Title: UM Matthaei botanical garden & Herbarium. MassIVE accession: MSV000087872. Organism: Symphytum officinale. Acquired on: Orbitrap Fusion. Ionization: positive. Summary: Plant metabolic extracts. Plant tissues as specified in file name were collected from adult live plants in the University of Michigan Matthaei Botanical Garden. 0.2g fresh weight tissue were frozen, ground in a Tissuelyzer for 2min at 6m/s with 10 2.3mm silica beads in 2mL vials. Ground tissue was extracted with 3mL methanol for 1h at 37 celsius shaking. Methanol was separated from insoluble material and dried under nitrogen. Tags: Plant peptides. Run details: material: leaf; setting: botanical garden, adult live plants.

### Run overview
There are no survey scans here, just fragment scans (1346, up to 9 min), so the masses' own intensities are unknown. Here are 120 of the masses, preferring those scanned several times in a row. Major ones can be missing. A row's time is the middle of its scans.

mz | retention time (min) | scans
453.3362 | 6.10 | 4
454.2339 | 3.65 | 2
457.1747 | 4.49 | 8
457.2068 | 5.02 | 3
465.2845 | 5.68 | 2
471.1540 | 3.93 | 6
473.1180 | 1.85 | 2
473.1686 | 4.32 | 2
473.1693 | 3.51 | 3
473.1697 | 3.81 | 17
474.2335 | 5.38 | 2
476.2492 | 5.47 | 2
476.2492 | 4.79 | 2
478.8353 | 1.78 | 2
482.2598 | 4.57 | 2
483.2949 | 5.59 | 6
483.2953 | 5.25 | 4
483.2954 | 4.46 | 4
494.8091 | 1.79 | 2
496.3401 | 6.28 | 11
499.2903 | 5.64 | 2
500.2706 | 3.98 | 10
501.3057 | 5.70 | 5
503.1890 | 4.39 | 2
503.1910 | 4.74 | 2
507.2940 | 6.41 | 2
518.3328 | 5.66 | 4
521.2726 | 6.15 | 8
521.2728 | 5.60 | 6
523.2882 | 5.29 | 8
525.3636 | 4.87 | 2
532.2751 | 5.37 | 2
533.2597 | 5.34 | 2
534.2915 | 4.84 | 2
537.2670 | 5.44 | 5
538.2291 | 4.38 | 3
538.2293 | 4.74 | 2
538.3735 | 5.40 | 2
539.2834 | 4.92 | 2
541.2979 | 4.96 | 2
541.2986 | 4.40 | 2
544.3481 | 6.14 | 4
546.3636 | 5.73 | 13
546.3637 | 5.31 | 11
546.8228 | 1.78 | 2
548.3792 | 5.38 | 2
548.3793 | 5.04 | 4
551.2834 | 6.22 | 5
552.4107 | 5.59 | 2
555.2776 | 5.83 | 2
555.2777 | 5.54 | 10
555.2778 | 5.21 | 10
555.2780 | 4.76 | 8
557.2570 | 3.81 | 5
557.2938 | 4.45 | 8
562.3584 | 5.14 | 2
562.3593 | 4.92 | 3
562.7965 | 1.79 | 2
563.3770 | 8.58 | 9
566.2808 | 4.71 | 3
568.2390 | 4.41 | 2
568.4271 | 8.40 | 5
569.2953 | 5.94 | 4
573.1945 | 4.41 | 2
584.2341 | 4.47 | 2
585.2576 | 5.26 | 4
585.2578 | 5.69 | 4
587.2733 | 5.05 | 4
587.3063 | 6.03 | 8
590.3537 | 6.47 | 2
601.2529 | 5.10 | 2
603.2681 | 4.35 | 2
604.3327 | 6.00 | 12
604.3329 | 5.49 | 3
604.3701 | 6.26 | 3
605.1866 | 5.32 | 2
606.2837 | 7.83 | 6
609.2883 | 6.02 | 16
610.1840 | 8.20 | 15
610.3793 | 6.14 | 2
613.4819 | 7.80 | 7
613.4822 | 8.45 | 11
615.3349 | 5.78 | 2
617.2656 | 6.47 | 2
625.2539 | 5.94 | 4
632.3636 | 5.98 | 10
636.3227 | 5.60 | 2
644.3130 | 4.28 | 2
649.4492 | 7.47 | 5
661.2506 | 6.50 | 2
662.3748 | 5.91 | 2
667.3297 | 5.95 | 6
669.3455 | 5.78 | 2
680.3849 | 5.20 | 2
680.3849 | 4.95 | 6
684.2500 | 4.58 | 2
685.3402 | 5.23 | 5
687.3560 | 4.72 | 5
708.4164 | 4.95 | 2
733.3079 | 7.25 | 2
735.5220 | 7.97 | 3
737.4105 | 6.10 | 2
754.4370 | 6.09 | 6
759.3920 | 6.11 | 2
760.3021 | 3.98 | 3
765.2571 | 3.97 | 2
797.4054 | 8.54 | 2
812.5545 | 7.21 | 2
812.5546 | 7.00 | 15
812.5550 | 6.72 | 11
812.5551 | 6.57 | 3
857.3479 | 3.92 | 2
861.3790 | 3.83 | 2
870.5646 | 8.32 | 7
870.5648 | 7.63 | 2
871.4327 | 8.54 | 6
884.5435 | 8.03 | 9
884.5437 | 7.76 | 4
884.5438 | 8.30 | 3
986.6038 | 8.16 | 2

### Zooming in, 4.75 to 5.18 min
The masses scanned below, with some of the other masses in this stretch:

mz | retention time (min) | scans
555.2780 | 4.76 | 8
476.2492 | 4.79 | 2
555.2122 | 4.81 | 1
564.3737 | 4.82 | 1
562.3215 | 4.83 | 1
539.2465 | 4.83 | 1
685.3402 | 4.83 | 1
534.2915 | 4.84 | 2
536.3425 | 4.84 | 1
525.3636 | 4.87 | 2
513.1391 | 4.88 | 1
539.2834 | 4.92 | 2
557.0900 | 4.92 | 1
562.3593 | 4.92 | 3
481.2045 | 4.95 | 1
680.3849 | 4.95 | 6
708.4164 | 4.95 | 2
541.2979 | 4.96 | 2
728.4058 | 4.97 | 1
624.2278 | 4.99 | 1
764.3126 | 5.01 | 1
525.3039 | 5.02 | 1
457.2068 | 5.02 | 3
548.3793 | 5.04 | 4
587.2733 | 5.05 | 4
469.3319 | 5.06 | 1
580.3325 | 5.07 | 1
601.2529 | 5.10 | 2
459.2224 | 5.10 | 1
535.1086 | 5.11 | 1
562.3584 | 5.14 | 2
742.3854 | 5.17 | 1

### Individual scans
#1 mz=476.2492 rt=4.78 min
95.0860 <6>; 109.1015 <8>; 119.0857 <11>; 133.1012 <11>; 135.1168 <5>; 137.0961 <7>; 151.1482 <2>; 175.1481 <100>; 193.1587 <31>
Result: C22H38NO10+; most likely C22H34O10 as [M+NH4]+. No structure assigned. Confidence 0.97.
Peak assignments: 193.1587 C13H21O+; 175.1481 C13H19+; 137.0961 C9H13O+; 135.1168 C10H15+; 133.1012 C10H13+; 119.0857 C9H11+; 109.1015 C8H13+; 95.0860 C7H11+
Possible structures for C22H34O10 [M+NH4]+ (probability): CC1=CC(=O)CC(C)(C)C1CCC(C)OC1OC(COC(=O)CC(=O)O)C(O)C(O)C1O (26%); not listed (74%)

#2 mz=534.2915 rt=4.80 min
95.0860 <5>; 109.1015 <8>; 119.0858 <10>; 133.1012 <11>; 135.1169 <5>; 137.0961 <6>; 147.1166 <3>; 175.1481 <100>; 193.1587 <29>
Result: C25H44NO11+; most likely C25H40O11 as [M+NH4]+. No structure assigned. Confidence 0.99.
Peak assignments: 193.1587 C13H21O+; 175.1481 C13H19+; 137.0961 C9H13O+; 135.1169 C10H15+; 133.1012 C10H13+; 119.0858 C9H11+; 109.1015 C8H13+; 95.0860 C7H11+

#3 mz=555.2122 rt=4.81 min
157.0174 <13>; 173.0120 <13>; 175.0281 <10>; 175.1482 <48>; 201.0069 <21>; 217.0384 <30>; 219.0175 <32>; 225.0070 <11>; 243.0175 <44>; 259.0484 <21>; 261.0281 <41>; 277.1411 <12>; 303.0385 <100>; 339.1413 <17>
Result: No formula scored well. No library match.

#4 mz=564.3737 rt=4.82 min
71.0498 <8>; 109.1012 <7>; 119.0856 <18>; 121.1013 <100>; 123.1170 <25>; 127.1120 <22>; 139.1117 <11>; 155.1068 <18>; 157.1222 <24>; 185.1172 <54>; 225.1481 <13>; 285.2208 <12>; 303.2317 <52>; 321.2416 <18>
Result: Ranked ion formulas (unconfirmed): C28H54NO10+ 0.71. Under C28H54NO10+: peaks explained: 303.2317 C20H31O2+, 285.2208 C20H29O+, 225.1481 C13H21O3+, 185.1172 C10H17O3+, 157.1222 C9H17O2+, 155.1068 C9H15O2+, 139.1117 C9H15O+, 127.1120 C8H15O+, 123.1170 C9H15+, 121.1013 C9H13+, 119.0856 C9H11+, 109.1012 C8H13+, 71.0498 C4H7O+. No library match.

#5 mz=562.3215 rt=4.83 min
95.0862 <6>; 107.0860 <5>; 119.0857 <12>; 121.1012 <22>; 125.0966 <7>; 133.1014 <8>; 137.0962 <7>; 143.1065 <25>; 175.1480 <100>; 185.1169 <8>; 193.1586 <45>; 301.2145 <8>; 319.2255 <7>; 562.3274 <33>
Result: C27H48NO11+; most likely C27H44O11 as [M+NH4]+. No structure assigned. Confidence 0.74.
Peak assignments: 562.3274 C27H48NO11+ (precursor); 319.2255 C20H31O3+; 193.1586 C13H21O+; 185.1169 C10H17O3+; 175.1480 C13H19+; 143.1065 C8H15O2+; 137.0962 C9H13O+; 133.1014 C10H13+; 125.0966 C8H13O+; 121.1012 C9H13+; 119.0857 C9H11+; 107.0860 C8H11+; 95.0862 C7H11+

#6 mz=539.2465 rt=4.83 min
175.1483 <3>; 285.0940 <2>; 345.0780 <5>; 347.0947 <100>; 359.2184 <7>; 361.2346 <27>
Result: Appears at about the same time as scan 2, and together they fit one molecule, C25H40O11, as [M+NH4]+ there and [M+Na]+ here. That would make the ion C25H40NaO11+.
Peak assignments: 361.2346 C20H34NaO4+; 359.2184 C20H32NaO4+; 347.0947 C12H20NaO10+; 345.0780 C12H18NaO10+

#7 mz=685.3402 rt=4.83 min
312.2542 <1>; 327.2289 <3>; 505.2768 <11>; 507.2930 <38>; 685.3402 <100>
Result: Ion formula C32H54NaO14+; adduct and structure open. Confidence 0.91.
Peak assignments: 685.3402 C32H54NaO14+ (precursor); 507.2930 C26H44NaO8+; 505.2768 C26H42NaO8+; 327.2289 C20H32NaO2+

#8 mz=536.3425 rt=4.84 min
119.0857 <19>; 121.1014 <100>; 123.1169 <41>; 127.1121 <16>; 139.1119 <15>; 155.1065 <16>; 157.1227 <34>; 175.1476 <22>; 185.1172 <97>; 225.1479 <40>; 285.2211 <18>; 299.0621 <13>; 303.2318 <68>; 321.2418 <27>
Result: Low-mass fragments fit 157.1227 C9H17O2+, 139.1119 C9H15O+, 127.1121 C8H15O+, 123.1169 C9H15+, 121.1014 C9H13+, 119.0857 C9H11+. No formula scored well. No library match.

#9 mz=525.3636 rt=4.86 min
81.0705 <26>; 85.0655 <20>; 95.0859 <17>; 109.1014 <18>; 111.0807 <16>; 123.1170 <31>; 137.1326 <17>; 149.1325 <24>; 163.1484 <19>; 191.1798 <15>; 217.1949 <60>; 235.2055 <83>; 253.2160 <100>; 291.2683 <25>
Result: Ion formula probably C26H53O10+. A better scan would help confirm this. Confidence 0.57.
Peak assignments: 253.2160 C16H29O2+; 235.2055 C16H27O+; 217.1949 C16H25+; 191.1798 C14H23+; 163.1484 C12H19+; 149.1325 C11H17+; 137.1326 C10H17+; 123.1170 C9H15+; 111.0807 C7H11O+; 109.1014 C8H13+; 95.0859 C7H11+; 85.0655 C5H9O+; 81.0705 C6H9+

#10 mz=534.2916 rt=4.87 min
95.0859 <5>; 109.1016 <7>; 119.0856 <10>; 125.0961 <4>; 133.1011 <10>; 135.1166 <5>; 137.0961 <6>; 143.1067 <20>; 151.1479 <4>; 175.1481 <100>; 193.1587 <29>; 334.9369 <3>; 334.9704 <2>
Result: C25H44NO11+; most likely C25H40O11 as [M+NH4]+. No structure assigned. Confidence 0.97.
Peak assignments: 193.1587 C13H21O+; 175.1481 C13H19+; 143.1067 C8H15O2+; 137.0961 C9H13O+; 135.1166 C10H15+; 133.1011 C10H13+; 119.0856 C9H11+; 109.1016 C8H13+; 95.0859 C7H11+

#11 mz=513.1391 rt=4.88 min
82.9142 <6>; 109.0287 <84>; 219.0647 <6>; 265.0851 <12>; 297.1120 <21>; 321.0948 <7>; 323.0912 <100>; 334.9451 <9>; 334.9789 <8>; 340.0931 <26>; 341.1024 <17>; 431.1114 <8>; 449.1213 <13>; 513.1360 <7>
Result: Ion formula probably C26H25O11+. Confidence 0.51.
Peak assignments: 513.1360 C26H25O11+ (precursor); 449.1213 C25H21O8+ loss of CH2O2 + H2O; 431.1114 C25H19O7+; 341.1024 C19H17O6+; 340.0931 C19H16O6+•; 323.0912 C19H15O5+; 297.1120 C18H17O4+; 265.0851 C17H13O3+; 219.0647 C12H11O4+; 109.0287 C6H5O2+

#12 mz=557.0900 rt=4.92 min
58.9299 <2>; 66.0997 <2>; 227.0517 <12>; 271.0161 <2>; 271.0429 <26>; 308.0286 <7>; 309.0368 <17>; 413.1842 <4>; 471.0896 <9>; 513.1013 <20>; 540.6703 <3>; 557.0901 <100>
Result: C24H22NaO14+; most likely C24H22O14 as [M+Na]+. No structure assigned. Confidence 0.98. Likely class: Flavonoids.
Peak assignments: 557.0901 C24H22NaO14+ (precursor); 513.1013 C23H22NaO12+ loss of CO2; 471.0896 C21H20NaO11+ loss of C3H2O3; 309.0368 C15H10NaO6+; 308.0286 C15H9NaO6+•; 271.0429 C9H12NaO8+; 227.0517 C8H12NaO6+
Possible structures for C24H22O14 [M+Na]+ (probability): UNII-Y21Y84KXUM, O=C(O)CC(=O)OCC1OC(Oc2c(-c3ccc(O)cc3)oc3cc(O)cc(O)c3c2=O)C(O)C(O)C1O (49%); O=C(O)CC(=O)OC1C(O)C(CO)OC(Oc2c(-c3ccc(O)cc3)oc3cc(O)cc(O)c3c2=O)C1O (13%); O=C(O)CC(=O)OC1C(CO)OC(Oc2c(-c3ccc(O)cc3)oc3cc(O)cc(O)c3c2=O)C(O)C1O (11%); not listed (27%)

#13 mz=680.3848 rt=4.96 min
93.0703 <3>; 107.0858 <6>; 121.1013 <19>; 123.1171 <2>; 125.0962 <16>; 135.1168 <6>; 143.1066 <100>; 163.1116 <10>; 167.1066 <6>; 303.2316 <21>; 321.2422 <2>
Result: C32H58NO14+; most likely C32H54O14 as [M+NH4]+. No structure assigned. Confidence 0.83.
Peak assignments: 303.2316 C20H31O2+; 167.1066 C10H15O2+; 163.1116 C11H15O+; 143.1066 C8H15O2+; 135.1168 C10H15+; 125.0962 C8H13O+; 121.1013 C9H13+; 107.0858 C8H11+

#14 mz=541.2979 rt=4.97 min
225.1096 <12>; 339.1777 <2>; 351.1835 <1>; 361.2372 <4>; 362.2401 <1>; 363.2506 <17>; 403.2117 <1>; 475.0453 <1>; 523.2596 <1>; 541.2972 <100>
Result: C26H46NaO10+; most likely C26H46O10 as [M+Na]+. No structure assigned. A better scan would help confirm this. Confidence 0.74.
Peak assignments: 541.2972 C26H46NaO10+ (precursor); 403.2117 C23H31O6+; 363.2506 C20H36NaO4+; 339.1777 C16H28NaO6+; 225.1096 C10H18NaO4+

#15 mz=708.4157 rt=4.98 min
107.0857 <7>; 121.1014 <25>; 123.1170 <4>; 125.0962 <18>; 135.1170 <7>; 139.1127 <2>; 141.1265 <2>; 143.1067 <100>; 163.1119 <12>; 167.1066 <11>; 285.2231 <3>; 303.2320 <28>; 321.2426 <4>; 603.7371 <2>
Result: Low-mass fragments fit 163.1119 C11H15O+, 135.1170 C10H15+, 125.0962 C8H13O+, 121.1014 C9H13+, 107.0857 C8H11+. No formula scored well. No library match.

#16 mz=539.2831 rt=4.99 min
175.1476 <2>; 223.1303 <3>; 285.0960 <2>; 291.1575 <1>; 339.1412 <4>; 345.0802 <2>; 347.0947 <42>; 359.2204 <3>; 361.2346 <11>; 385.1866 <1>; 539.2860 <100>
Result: C26H44NaO10+; most likely C26H44O10 as [M+Na]+. No structure assigned. A better scan would help confirm this. Confidence 0.89.
Peak assignments: 539.2860 C26H44NaO10+ (precursor); 361.2346 C20H34NaO4+; 359.2204 C20H32NaO4+; 347.0947 C12H20NaO10+; 339.1412 C15H24NaO7+; 223.1303 C11H20NaO3+; 175.1476 C13H19+

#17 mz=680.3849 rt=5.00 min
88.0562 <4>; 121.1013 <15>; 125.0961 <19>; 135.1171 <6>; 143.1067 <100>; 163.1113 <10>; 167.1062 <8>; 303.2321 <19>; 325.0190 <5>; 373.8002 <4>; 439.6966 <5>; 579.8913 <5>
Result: C32H58NO14+; most likely C32H54O14 as [M+NH4]+. No structure assigned. Confidence 0.82.
Peak assignments: 325.0190 C13H9O10+; 303.2321 C20H31O2+; 167.1062 C10H15O2+; 163.1113 C11H15O+; 143.1067 C8H15O2+; 135.1171 C10H15+; 125.0961 C8H13O+; 121.1013 C9H13+

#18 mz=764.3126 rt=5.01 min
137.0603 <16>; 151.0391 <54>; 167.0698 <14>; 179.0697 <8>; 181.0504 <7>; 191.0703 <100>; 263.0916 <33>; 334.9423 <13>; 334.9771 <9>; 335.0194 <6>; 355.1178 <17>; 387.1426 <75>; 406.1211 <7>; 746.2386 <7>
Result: [M+NH4]+ of C37H46O16; a weak lead is COc1cc(C2OC(c3cc(OC)c(OC(CO)C(O)c4ccc(OC5OC(CO)C(O)C(O)C5O)c(OC)c4)c(OC)c3)C3COCC23)ccc1O or something close to it. Confidence 0.52. Likely class: Lignan glycosides.
Peak assignments: 387.1426 C21H23O7+; 355.1178 C20H19O6+; 263.0916 C14H15O5+; 191.0703 C11H11O3+; 181.0504 C9H9O4+; 179.0697 C10H11O3+; 167.0698 C9H11O3+; 151.0391 C8H7O3+; 137.0603 C8H9O2+

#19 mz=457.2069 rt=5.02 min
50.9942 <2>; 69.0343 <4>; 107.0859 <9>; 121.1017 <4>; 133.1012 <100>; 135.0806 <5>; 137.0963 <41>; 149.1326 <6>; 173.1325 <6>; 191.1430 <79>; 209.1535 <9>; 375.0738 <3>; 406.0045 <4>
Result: C22H33O10+; most likely C22H32O10 as [M+H]+. No structure assigned. Confidence 0.97. Likely class: Fatty Acyls.
Peak assignments: 209.1535 C13H21O2+; 191.1430 C13H19O+; 173.1325 C13H17+; 149.1326 C11H17+; 137.0963 C9H13O+; 135.0806 C9H11O+; 133.1012 C10H13+; 107.0859 C8H11+
Possible structures for C22H32O10 [M+H]+ (probability): CC1=CC(=O)CC(C)(C)C1C=CC(C)OC1OC(COC(=O)CC(=O)O)C(O)C(O)C1O (in silico) (19%); not listed (81%)

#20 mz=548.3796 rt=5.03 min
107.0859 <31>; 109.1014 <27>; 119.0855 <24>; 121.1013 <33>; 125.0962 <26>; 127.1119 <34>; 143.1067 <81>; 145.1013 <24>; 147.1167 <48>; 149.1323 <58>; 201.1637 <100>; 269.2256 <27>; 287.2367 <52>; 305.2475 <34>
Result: Ranked ion formulas (unconfirmed): C28H54NO9+ 0.61. Under C28H54NO9+: fragments: 287.2367 C20H31O+, 269.2256 C20H29+, 201.1637 C15H21+, 149.1323 C11H17+, 147.1167 C11H15+, 145.1013 C11H13+, 143.1067 C8H15O2+, 127.1119 C8H15O+, 125.0962 C8H13O+, 121.1013 C9H13+, 119.0855 C9H11+, 109.1014 C8H13+, 107.0859 C8H11+. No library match.

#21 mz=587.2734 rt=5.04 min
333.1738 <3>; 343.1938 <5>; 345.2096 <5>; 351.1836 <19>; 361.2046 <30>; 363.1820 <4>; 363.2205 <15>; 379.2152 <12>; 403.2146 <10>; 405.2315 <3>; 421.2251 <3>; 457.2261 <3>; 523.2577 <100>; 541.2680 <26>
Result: Precursor loses CH2O2 to 541.2680, CH2O2 + H2O to 523.2577. Ranked ion formulas (unconfirmed): C25H47O13S+ 0.89. The first would be C25H46O13S as [M+H]+. Under C25H47O13S+: fragment formulas: 541.2680 C24H45O11S+, 523.2577 C24H43O10S+, 403.2146 C20H35O6S+, 379.2152 C18H35O6S+, 363.2205 C18H35O5S+, 361.2046 C18H33O5S+, 351.1836 C16H31O6S+, 345.2096 C18H33O4S+, 343.1938 C18H31O4S+. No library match.

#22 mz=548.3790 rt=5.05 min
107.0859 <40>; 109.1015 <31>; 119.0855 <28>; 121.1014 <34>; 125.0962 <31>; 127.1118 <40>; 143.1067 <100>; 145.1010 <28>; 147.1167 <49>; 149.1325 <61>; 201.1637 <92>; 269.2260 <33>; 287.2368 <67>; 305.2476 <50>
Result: Ion formula probably C28H54NO9+. Another ion of the same compound would help confirm this. Confidence 0.75.
Peak assignments: 287.2368 C20H31O+; 269.2260 C20H29+; 201.1637 C15H21+; 149.1325 C11H17+; 147.1167 C11H15+; 145.1010 C11H13+; 143.1067 C8H15O2+; 127.1118 C8H15O+; 125.0962 C8H13O+; 121.1014 C9H13+; 119.0855 C9H11+; 109.1015 C8H13+; 107.0859 C8H11+

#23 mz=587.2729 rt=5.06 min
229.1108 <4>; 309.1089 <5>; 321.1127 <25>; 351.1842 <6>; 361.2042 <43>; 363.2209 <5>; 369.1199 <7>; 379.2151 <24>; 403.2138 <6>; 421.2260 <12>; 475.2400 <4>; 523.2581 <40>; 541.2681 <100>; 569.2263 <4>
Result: Precursor loses CH2O2 to 541.2681, CH2O2 + H2O to 523.2581. Ranked ion formulas (unconfirmed): C32H40N2NaO7+ 0.19. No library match.

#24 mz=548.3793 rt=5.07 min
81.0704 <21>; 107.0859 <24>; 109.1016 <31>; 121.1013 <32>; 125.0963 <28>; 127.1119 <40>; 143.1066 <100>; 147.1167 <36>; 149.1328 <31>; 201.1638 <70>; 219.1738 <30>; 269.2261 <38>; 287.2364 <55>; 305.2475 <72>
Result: Ion formula probably C28H54NO9+. Another ion of the same compound would help confirm this. Confidence 0.78.
Peak assignments: 287.2364 C20H31O+; 269.2261 C20H29+; 219.1738 C15H23O+; 201.1638 C15H21+; 149.1328 C11H17+; 147.1167 C11H15+; 143.1066 C8H15O2+; 127.1119 C8H15O+; 125.0963 C8H13O+; 121.1013 C9H13+; 109.1016 C8H13+; 107.0859 C8H11+; 81.0704 C6H9+

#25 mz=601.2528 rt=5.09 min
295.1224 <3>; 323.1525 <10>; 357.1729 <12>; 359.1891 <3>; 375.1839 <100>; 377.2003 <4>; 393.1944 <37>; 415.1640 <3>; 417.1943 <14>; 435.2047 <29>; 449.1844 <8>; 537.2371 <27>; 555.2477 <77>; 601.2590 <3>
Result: Precursor loses CH2O2 to 555.2477, CH2O2 + H2O to 537.2371. Ranked ion formulas (unconfirmed): C34H37N2O8+ 0.18. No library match.

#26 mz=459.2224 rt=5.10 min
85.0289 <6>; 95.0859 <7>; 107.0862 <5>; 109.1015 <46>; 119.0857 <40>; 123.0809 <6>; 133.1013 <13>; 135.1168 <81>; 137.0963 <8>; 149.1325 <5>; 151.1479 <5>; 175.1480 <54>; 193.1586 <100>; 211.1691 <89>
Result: [M+H]+ of C22H34O10; a weak lead is CC1=CC(=O)CC(C)(C)C1CCC(C)OC1OC(COC(=O)CC(=O)O)C(O)C(O)C1O or something close to it. Confidence 0.70. Likely class: Fatty Acyls.
Peak assignments: 211.1691 C13H23O2+; 193.1586 C13H21O+; 175.1480 C13H19+; 151.1479 C11H19+; 149.1325 C11H17+; 137.0963 C9H13O+; 135.1168 C10H15+; 133.1013 C10H13+; 123.0809 C8H11O+; 119.0857 C9H11+; 109.1015 C8H13+; 107.0862 C8H11+; 95.0859 C7H11+; 85.0289 C4H5O2+

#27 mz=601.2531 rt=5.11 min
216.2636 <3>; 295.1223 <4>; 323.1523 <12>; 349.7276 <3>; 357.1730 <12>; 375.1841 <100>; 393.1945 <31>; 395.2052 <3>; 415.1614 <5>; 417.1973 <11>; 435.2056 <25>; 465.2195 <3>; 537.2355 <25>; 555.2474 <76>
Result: Precursor loses CH2O2 to 555.2474, CH2O2 + H2O to 537.2355. Ranked ion formulas (unconfirmed): C34H37N2O8+ 0.26. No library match.

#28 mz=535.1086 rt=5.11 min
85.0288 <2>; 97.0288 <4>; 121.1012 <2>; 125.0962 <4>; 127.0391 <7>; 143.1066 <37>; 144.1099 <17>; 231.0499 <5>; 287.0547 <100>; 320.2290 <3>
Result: Ion formula C24H23O14+; adduct and structure open. Confidence 1.00.
Peak assignments: 287.0547 C15H11O6+; 231.0499 C9H11O7+; 143.1066 C8H15O2+; 127.0391 C6H7O3+; 125.0962 C8H13O+

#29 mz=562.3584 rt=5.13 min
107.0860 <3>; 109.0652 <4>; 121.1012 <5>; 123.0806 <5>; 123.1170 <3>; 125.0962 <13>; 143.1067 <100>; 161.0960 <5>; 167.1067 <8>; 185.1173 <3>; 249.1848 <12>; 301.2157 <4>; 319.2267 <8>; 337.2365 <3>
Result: Ion formula probably C28H52NO10+. Confidence 0.51.
Peak assignments: 301.2157 C20H29O2+; 249.1848 C16H25O2+; 167.1067 C10H15O2+; 161.0960 C11H13O+; 143.1067 C8H15O2+; 125.0962 C8H13O+; 123.0806 C8H11O+; 121.1012 C9H13+; 109.0652 C7H9O+

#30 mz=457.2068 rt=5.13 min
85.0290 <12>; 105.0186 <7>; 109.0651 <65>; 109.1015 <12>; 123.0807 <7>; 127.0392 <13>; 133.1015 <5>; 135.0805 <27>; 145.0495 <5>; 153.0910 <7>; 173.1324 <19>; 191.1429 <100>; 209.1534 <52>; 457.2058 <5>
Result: Ion formula C22H33O10+; adduct and structure open. Confidence 0.99.
Peak assignments: 457.2058 C22H33O10+ (precursor); 209.1534 C13H21O2+; 191.1429 C13H19O+; 173.1324 C13H17+; 153.0910 C9H13O2+; 145.0495 C6H9O4+; 135.0805 C9H11O+; 133.1015 C10H13+; 127.0392 C6H7O3+; 123.0807 C8H11O+; 109.1015 C8H13+; 109.0651 C7H9O+; 105.0186 C3H5O4+; 85.0290 C4H5O2+

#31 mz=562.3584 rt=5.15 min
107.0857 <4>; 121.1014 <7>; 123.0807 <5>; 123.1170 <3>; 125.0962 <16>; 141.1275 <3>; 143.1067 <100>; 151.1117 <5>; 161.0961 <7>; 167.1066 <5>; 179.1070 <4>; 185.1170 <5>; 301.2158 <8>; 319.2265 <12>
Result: Ion formula probably C28H52NO10+. Confidence 0.58.
Peak assignments: 301.2158 C20H29O2+; 185.1170 C10H17O3+; 167.1066 C10H15O2+; 161.0961 C11H13O+; 151.1117 C10H15O+; 143.1067 C8H15O2+; 125.0962 C8H13O+; 123.0807 C8H11O+; 121.1014 C9H13+

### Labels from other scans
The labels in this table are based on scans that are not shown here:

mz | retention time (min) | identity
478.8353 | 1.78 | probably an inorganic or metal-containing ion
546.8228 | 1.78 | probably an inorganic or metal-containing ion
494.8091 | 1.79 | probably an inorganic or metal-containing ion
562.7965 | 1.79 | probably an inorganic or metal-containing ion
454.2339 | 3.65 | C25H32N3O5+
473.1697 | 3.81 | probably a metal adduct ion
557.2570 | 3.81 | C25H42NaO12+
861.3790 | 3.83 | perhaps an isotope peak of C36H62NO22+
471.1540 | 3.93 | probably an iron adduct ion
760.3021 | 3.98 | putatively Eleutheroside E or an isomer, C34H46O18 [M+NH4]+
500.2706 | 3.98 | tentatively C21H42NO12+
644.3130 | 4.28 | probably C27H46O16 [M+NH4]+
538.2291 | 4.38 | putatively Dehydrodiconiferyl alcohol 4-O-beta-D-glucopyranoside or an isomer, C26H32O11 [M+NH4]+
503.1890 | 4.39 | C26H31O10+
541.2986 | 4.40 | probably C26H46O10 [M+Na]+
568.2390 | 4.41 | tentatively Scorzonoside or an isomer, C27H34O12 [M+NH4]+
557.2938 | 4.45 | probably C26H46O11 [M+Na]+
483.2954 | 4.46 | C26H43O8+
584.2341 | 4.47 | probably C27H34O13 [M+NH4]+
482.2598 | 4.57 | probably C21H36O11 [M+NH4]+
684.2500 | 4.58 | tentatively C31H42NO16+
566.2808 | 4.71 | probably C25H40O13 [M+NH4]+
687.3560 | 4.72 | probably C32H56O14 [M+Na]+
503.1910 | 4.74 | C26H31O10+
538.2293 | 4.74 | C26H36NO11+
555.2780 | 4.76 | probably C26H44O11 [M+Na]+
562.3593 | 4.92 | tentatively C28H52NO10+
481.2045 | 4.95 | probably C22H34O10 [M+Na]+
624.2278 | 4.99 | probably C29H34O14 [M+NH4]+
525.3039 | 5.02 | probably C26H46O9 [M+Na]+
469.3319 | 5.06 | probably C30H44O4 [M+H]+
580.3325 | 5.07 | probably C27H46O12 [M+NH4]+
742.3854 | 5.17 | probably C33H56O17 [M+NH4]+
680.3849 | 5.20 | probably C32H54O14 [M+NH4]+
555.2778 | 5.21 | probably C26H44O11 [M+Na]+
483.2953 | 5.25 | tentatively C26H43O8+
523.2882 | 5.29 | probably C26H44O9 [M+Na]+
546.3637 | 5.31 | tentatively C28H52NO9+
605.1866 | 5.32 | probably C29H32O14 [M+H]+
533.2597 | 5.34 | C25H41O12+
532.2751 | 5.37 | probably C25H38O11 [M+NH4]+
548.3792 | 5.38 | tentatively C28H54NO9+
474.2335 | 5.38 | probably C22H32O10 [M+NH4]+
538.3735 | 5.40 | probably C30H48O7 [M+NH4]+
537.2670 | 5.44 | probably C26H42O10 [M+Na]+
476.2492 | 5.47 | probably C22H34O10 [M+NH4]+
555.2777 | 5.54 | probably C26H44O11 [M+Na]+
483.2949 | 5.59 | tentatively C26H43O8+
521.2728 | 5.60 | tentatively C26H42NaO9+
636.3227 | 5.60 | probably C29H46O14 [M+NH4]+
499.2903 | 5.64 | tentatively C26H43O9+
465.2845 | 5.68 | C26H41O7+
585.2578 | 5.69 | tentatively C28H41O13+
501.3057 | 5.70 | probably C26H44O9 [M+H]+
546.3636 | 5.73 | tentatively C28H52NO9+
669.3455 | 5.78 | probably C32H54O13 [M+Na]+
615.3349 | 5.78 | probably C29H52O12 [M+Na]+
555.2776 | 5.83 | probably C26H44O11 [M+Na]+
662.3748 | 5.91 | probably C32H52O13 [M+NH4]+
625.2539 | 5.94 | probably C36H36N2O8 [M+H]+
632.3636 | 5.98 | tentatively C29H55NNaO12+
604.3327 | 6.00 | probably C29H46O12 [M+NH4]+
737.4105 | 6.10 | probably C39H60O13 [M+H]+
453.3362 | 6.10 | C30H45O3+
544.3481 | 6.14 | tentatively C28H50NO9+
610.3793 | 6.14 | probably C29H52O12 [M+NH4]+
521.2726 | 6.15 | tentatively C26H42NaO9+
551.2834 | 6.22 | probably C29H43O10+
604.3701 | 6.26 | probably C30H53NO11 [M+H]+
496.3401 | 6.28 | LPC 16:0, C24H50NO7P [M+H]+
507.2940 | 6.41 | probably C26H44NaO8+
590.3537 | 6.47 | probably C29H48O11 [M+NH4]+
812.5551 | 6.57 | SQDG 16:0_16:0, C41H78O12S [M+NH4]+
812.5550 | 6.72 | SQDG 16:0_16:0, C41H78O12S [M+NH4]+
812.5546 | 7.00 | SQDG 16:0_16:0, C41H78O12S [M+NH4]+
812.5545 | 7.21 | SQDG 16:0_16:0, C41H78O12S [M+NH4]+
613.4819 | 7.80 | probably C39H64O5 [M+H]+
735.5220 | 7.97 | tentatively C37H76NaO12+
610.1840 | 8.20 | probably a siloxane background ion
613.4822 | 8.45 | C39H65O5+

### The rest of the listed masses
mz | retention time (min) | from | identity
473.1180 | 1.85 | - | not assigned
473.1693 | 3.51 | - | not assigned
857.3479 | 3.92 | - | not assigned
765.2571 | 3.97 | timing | probably [M+Na]+ of the molecule that gives 760.3021 (putatively Eleutheroside E or an isomer)
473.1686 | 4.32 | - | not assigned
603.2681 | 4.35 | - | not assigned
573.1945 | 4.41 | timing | probably [M+Na]+ of the molecule that gives 568.2390 (tentatively Scorzonoside or an isomer)
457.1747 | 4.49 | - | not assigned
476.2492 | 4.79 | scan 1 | probably C22H34O10 [M+NH4]+
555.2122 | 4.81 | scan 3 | not assigned
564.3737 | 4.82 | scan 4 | not assigned
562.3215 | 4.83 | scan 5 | probably C27H44O11 [M+NH4]+
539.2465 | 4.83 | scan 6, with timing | probably [M+Na]+ of the molecule that gives 534.2915 (C25H40O11)
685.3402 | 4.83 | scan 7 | C32H54NaO14+
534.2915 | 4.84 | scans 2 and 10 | probably C25H40O11 [M+NH4]+
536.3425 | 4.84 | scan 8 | not assigned
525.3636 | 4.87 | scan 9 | tentatively C26H53O10+
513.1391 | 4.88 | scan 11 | tentatively C26H25O11+
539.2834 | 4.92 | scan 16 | probably C26H44O10 [M+Na]+
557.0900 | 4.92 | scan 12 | probably C24H22O14 [M+Na]+
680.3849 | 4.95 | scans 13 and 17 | probably C32H54O14 [M+NH4]+
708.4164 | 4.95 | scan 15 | not assigned
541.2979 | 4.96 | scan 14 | probably C26H46O10 [M+Na]+
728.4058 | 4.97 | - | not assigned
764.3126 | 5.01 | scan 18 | tentatively COc1cc(C2OC(c3cc(OC)c(OC(CO)C(O)c4ccc(OC5OC(CO)C(O)C(O)C5O)c(OC)c4)c(OC)c3)C3COCC23)ccc1O or an isomer, C37H46O16 [M+NH4]+
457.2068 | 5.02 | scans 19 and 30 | probably C22H32O10 [M+H]+
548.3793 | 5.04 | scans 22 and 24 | tentatively C28H54NO9+
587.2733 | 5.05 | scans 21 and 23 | not assigned
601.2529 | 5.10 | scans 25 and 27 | not assigned
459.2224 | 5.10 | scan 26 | tentatively CC1=CC(=O)CC(C)(C)C1CCC(C)OC1OC(COC(=O)CC(=O)O)C(O)C(O)C1O or an isomer, C22H34O10 [M+H]+
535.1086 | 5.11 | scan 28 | C24H23O14+
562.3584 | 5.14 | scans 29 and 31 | tentatively C28H52NO10+
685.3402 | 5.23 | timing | probably [M+Na]+ of the molecule that gives 680.3849 (C32H54O14)
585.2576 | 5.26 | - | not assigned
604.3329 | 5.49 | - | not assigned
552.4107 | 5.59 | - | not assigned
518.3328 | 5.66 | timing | probably [M+NH4]+ of the molecule that gives 501.3057 (C26H44O9)
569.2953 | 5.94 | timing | probably [M+H-H2O]+ of the molecule that gives 604.3327 (C29H46O12)
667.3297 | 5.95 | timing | probably [M+Na]+ of the molecule that gives 662.3748 (C32H52O13)
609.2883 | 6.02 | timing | probably [M+Na]+ of the molecule that gives 604.3327 (C29H46O12)
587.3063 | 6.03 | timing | probably [M+H]+ of the molecule that gives 604.3327 (C29H46O12)
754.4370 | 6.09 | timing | probably [M+NH4]+ of the molecule that gives 737.4105 (C39H60O13)
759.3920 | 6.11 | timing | probably [M+Na]+ of the molecule that gives 737.4105 (C39H60O13)
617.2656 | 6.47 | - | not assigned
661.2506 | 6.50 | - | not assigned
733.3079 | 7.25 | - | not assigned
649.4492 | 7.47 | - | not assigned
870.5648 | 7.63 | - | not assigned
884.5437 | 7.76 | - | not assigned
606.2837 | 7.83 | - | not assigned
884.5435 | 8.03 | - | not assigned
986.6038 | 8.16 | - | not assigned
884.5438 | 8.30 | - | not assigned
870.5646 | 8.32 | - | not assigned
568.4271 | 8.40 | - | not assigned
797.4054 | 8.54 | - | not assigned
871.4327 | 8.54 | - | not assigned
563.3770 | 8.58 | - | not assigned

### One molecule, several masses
- At 3.98 min, 2 masses probably come from one molecule, putatively Eleutheroside E or an isomer (C34H46O18): 760.3021 [M+NH4]+ and 765.2571 [M+Na]+.
- At 4.41 min, 2 masses probably come from one molecule, tentatively Scorzonoside or an isomer (C27H34O12): 568.2390 [M+NH4]+ and 573.1945 [M+Na]+.
- At 4.84 min, 2 masses probably come from one molecule, C25H40O11: 534.2915 [M+NH4]+ and 539.2465 [M+Na]+.
- At 5.20 min, 2 masses probably come from one molecule, C32H54O14: 680.3849 [M+NH4]+ and 685.3402 [M+Na]+.
- At 5.70 min, 2 masses probably come from one molecule, C26H44O9: 501.3057 [M+H]+ and 518.3328 [M+NH4]+.
- At 5.91 min, 2 masses probably come from one molecule, C32H52O13: 662.3748 [M+NH4]+ and 667.3297 [M+Na]+.
- At 6.00 min, 4 masses probably come from one molecule, C29H46O12: 604.3327 [M+NH4]+, 587.3063 [M+H]+, 609.2883 [M+Na]+ and 569.2953 [M+H-H2O]+.
- At 6.10 min, 3 masses probably come from one molecule, C39H60O13: 737.4105 [M+H]+, 759.3920 [M+Na]+ and 754.4370 [M+NH4]+.